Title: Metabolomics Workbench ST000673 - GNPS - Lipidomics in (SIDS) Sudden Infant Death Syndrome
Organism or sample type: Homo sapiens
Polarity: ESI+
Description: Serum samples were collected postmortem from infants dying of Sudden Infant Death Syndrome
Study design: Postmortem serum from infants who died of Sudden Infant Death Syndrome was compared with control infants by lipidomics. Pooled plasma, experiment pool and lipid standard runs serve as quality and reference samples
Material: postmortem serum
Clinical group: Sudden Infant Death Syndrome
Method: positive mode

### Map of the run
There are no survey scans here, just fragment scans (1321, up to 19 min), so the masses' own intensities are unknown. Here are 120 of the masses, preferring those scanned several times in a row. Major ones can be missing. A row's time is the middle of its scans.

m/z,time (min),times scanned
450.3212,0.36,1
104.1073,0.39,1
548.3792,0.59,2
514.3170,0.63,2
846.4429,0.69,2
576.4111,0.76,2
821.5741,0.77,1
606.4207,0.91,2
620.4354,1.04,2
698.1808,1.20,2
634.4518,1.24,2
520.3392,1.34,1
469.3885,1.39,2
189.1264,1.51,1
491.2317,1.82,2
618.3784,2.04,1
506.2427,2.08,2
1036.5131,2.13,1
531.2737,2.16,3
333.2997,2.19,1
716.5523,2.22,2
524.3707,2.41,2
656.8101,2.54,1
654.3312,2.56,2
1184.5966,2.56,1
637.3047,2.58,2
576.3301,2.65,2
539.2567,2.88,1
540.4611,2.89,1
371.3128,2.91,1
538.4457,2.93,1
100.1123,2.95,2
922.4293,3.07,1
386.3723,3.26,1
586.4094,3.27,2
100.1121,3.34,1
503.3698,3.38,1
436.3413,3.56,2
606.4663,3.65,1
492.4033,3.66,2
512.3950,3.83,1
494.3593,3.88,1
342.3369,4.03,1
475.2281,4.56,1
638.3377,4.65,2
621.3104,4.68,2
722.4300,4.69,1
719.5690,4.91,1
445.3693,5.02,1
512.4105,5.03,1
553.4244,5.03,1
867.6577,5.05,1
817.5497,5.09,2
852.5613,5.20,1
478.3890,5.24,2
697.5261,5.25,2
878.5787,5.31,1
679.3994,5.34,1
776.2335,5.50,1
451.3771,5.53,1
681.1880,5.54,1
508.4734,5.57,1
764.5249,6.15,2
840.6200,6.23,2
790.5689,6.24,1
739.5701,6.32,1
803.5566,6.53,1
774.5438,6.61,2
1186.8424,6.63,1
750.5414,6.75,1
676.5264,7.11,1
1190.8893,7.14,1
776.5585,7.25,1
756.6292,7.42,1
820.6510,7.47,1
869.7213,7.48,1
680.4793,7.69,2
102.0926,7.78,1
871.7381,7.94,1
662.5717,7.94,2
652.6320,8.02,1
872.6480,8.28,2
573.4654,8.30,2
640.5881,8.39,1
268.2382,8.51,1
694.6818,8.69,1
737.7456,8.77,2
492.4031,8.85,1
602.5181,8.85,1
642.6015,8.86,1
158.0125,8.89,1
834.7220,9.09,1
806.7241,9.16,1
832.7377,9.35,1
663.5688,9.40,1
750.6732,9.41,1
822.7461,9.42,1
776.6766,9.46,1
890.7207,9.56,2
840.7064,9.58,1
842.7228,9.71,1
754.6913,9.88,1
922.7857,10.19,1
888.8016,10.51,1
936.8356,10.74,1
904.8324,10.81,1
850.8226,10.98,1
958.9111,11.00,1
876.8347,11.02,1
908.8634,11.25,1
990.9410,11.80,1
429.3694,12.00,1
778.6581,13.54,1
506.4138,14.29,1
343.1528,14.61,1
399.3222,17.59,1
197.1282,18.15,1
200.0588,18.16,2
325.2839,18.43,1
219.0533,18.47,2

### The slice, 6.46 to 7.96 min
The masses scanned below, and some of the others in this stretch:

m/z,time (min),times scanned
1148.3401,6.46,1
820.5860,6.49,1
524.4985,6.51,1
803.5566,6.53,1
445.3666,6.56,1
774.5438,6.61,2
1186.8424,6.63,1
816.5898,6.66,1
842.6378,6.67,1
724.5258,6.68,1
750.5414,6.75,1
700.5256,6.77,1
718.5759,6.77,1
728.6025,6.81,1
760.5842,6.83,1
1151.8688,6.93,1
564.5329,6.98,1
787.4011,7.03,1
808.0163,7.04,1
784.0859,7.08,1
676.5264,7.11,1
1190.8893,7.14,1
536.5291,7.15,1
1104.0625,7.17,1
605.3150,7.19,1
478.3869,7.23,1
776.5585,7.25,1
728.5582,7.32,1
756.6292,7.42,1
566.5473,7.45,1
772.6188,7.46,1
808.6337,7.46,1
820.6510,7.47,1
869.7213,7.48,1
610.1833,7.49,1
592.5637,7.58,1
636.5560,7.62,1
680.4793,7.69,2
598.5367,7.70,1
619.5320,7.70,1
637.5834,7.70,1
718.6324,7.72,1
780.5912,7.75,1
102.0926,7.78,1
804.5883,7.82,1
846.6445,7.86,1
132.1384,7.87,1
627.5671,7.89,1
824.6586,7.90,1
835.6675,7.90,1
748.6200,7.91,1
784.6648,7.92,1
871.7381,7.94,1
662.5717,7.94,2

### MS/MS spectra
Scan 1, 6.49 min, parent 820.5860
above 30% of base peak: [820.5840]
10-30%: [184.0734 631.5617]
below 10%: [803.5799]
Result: Likely formula C47H82NO8P ([M+H]+, ion C47H83NO8P+). Class: Glycerophospholipids.
Fragment ions:
  820.5840 C47H83NO8P+ (precursor)
  184.0734 C5H15NO4P+

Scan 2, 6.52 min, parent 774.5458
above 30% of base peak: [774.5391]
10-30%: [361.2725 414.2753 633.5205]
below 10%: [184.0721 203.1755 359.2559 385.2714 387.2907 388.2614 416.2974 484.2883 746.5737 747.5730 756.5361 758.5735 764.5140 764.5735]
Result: Ion formula probably C45H77NO7P+.
Fragment ions:
  774.5391 C45H77NO7P+ (precursor)
  756.5361 C45H75NO6P+ (loss of H2O)
  414.2753 C22H41NO4P+
  387.2907 C25H39O3+
  361.2725 C23H37O3+
  359.2559 C23H35O3+

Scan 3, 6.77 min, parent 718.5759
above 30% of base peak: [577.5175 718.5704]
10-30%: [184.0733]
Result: Probably PC O-32:1, C40H80NO7P, as [M+H]+.
Fragment ions:
  718.5704 C40H81NO7P+ (precursor)
  577.5175 C37H69O4+
  184.0733 C5H15NO4P+

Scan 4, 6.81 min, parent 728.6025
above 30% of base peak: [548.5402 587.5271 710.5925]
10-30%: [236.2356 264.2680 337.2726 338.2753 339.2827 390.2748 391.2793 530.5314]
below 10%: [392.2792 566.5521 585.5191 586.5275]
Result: Likely formula C42H81NO8 ([M+H]+, ion C42H82NO8+). Class: Sphingolipids.
Fragment ions:
  710.5925 C42H80NO7+ (loss of H2O)
  587.5271 C35H71O6+
  566.5521 C36H72NO3+
  548.5402 C36H70NO2+
  530.5314 C36H68NO+
  392.2792 C23H38NO4+
  390.2748 C24H38O4+•
  337.2726 C21H37O3+
  264.2680 C18H34N+

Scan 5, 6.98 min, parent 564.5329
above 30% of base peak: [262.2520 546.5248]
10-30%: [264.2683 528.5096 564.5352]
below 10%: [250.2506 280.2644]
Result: A weak lead: Cer 36:2;O2, C36H69NO3, [M+H]+.
Fragment ions:
  564.5352 C36H70NO3+ (precursor)
  546.5248 C36H68NO2+ (loss of H2O)
  280.2644 C18H34NO+
  264.2683 C18H34N+
  262.2520 C18H32N+

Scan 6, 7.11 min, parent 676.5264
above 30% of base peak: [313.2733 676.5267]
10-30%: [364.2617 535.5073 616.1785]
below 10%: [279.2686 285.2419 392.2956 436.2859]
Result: A weak lead: PE O-32:1, C37H74NO7P, [M+H]+.
Fragment ions:
  676.5267 C37H75NO7P+ (precursor)
  535.5073 C35H67O3+
  313.2733 C19H37O3+
  285.2419 C17H33O3+
  279.2686 C19H35O+

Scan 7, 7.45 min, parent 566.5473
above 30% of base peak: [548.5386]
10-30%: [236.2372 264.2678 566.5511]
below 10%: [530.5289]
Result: A weak lead: Cer 36:1;O2, C36H71NO3, [M+H]+.
Fragment ions:
  566.5511 C36H72NO3+ (precursor)
  548.5386 C36H70NO2+ (loss of H2O)
  530.5289 C36H68NO+ (loss of 2 H2O)
  264.2678 C18H34N+
  236.2372 C16H30N+

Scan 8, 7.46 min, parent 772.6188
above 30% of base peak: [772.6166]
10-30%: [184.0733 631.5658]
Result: Likely formula C44H86NO7P ([M+H]+, ion C44H87NO7P+).
Fragment ions:
  772.6166 C44H87NO7P+ (precursor)
  631.5658 C41H75O4+
  184.0733 C5H15NO4P+

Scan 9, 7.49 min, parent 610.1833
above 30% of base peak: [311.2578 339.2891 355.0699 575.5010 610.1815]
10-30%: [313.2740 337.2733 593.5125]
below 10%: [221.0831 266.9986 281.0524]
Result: Reads as siloxane background ion.

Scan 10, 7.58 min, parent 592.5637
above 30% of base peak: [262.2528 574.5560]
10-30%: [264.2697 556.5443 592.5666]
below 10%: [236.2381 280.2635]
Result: A weak lead: Cer 38:2;O2, C38H73NO3, [M+H]+.
Fragment ions:
  592.5666 C38H74NO3+ (precursor)
  574.5560 C38H72NO2+ (loss of H2O)
  556.5443 C38H70NO+ (loss of 2 H2O)
  280.2635 C18H34NO+
  264.2697 C18H34N+
  262.2528 C18H32N+
  236.2381 C16H30N+

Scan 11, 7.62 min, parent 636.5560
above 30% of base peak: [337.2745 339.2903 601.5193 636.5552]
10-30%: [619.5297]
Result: Lipid: DG 18:1_18:2 (C39H70O5, [M+NH4]+).
Fragment ions:
  636.5552 C39H74NO5+ (precursor)
  619.5297 C39H71O5+ (loss of NH3)
  601.5193 C39H69O4+ (loss of H2O + NH3)
  339.2903 C21H39O3+
  337.2745 C21H37O3+

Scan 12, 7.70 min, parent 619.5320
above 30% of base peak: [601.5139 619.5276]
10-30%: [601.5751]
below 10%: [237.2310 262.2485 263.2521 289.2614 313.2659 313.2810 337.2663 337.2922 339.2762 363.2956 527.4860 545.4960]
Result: Appears at about the same time as scan 11, and together they fit one molecule, C39H70O5, as [M+NH4]+ there and [M+H]+ here. So this ion is probably C39H71O5+.

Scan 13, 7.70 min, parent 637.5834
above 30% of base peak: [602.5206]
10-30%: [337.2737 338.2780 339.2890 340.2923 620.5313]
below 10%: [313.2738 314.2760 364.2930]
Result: Ion formula probably C39H77N2O4+. Some main peaks are unassigned, so the spectrum may be mixed.

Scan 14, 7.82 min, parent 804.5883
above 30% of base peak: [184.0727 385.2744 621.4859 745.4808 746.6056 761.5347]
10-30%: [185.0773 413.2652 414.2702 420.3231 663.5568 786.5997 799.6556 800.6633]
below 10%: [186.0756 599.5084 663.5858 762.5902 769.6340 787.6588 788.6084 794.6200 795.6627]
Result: Ion formula probably C47H83NO7P+. A better scan would help confirm this.
Fragment ions:
  761.5347 C44H76NO7P+•
  663.5858 C42H80O3P+
  420.3231 C22H47NO4P+
  413.2652 C19H42O7P+
  385.2744 C25H37O3+
  184.0727 C5H15NO4P+

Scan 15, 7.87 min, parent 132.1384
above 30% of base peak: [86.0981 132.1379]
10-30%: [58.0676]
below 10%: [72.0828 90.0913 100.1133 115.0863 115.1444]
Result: Ion formula probably C7H18NO+. This spectrum alone may not be enough to confirm it.

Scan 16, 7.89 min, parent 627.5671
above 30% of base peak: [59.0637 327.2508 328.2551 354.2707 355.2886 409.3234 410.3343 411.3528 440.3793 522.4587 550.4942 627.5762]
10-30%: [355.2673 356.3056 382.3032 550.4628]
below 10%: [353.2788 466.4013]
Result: Ion formula probably C37H75N2O5+. Another ion of the same compound would help confirm this.

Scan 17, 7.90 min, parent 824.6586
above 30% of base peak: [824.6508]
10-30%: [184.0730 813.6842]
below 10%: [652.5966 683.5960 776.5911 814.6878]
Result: Likely formula C48H90NO7P ([M+H]+, ion C48H91NO7P+).
Fragment ions:
  824.6508 C48H91NO7P+ (precursor)
  776.5911 C46H83NO6P+
  683.5960 C45H79O4+
  184.0730 C5H15NO4P+

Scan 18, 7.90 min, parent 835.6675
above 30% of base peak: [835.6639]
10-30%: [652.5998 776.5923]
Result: Likely formula C47H93N2O6P ([M+Na]+, ion C47H93N2NaO6P+).
Fragment ions:
  835.6639 C47H93N2NaO6P+ (precursor)
  776.5923 C44H84NNaO6P+ (loss of C3H9N)

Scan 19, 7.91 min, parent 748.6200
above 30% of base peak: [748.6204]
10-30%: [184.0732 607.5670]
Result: A weak lead: PC O-34:0, C42H86NO7P, [M+H]+.
Fragment ions:
  748.6204 C42H87NO7P+ (precursor)
  607.5670 C39H75O4+
  184.0732 C5H15NO4P+

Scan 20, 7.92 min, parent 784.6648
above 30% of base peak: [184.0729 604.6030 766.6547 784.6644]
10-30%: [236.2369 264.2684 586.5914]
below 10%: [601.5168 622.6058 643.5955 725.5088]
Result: Losses from the precursor: H2O to 766.6547, C6H12O6 to 604.6030. Formula: undetermined. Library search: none.

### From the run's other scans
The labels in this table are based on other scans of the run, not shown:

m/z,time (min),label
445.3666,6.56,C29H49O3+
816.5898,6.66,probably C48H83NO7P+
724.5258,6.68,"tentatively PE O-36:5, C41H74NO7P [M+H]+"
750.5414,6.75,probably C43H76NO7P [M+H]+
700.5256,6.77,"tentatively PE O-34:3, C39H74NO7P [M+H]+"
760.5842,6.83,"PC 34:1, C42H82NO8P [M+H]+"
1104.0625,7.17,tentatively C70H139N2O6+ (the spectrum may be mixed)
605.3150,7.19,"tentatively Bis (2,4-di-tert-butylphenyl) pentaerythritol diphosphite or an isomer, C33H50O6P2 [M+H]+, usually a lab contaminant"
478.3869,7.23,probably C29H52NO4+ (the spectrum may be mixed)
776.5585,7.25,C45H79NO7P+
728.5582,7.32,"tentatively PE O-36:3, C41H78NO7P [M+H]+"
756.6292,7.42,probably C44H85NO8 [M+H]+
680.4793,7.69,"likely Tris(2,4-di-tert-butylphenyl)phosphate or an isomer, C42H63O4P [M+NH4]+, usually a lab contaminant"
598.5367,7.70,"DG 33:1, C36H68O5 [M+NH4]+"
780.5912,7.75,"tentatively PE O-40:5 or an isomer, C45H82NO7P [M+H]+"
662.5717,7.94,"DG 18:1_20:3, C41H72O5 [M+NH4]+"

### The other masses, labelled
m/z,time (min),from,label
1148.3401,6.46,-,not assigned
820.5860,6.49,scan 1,probably C47H82NO8P [M+H]+
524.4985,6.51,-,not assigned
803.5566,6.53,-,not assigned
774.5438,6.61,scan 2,tentatively C45H77NO7P+
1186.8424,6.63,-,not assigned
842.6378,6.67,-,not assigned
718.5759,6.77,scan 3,"likely PC O-32:1, C40H80NO7P [M+H]+"
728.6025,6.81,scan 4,probably C42H81NO8 [M+H]+
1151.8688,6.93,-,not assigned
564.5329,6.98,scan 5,"tentatively Cer 36:2;O2, C36H69NO3 [M+H]+"
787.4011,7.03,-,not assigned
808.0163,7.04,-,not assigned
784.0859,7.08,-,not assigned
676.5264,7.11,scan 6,"tentatively PE O-32:1, C37H74NO7P [M+H]+"
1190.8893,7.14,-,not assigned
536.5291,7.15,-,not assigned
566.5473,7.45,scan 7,"tentatively Cer 36:1;O2, C36H71NO3 [M+H]+"
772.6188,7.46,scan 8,probably C44H86NO7P [M+H]+
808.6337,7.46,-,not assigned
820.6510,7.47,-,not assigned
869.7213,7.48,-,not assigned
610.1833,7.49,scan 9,probably a siloxane background ion
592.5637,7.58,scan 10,"tentatively Cer 38:2;O2, C38H73NO3 [M+H]+"
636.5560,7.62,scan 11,"DG 18:1_18:2, C39H70O5 [M+NH4]+"
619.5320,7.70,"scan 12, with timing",probably [M+H]+ of the molecule that gives 636.5560 (DG 18:1_18:2)
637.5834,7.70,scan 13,tentatively C39H77N2O4+ (the spectrum may be mixed)
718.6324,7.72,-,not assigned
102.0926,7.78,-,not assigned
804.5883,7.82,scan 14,tentatively C47H83NO7P+
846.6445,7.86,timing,probably [M+Na]+ of the molecule that gives 824.6586 (C48H90NO7P)
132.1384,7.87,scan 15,tentatively C7H18NO+
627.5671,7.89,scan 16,tentatively C37H75N2O5+
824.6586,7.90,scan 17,probably C48H90NO7P [M+H]+
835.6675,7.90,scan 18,probably C47H93N2O6P [M+Na]+
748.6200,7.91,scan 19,"tentatively PC O-34:0, C42H86NO7P [M+H]+"
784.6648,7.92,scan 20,not assigned
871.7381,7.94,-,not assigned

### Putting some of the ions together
- At 7.62 min, 2 masses probably come from one molecule, DG 18:1_18:2 (C39H70O5): 636.5560 [M+NH4]+ and 619.5320 [M+H]+.
- At 7.90 min, 2 masses probably come from one molecule, C48H90NO7P: 824.6586 [M+H]+ and 846.6445 [M+Na]+.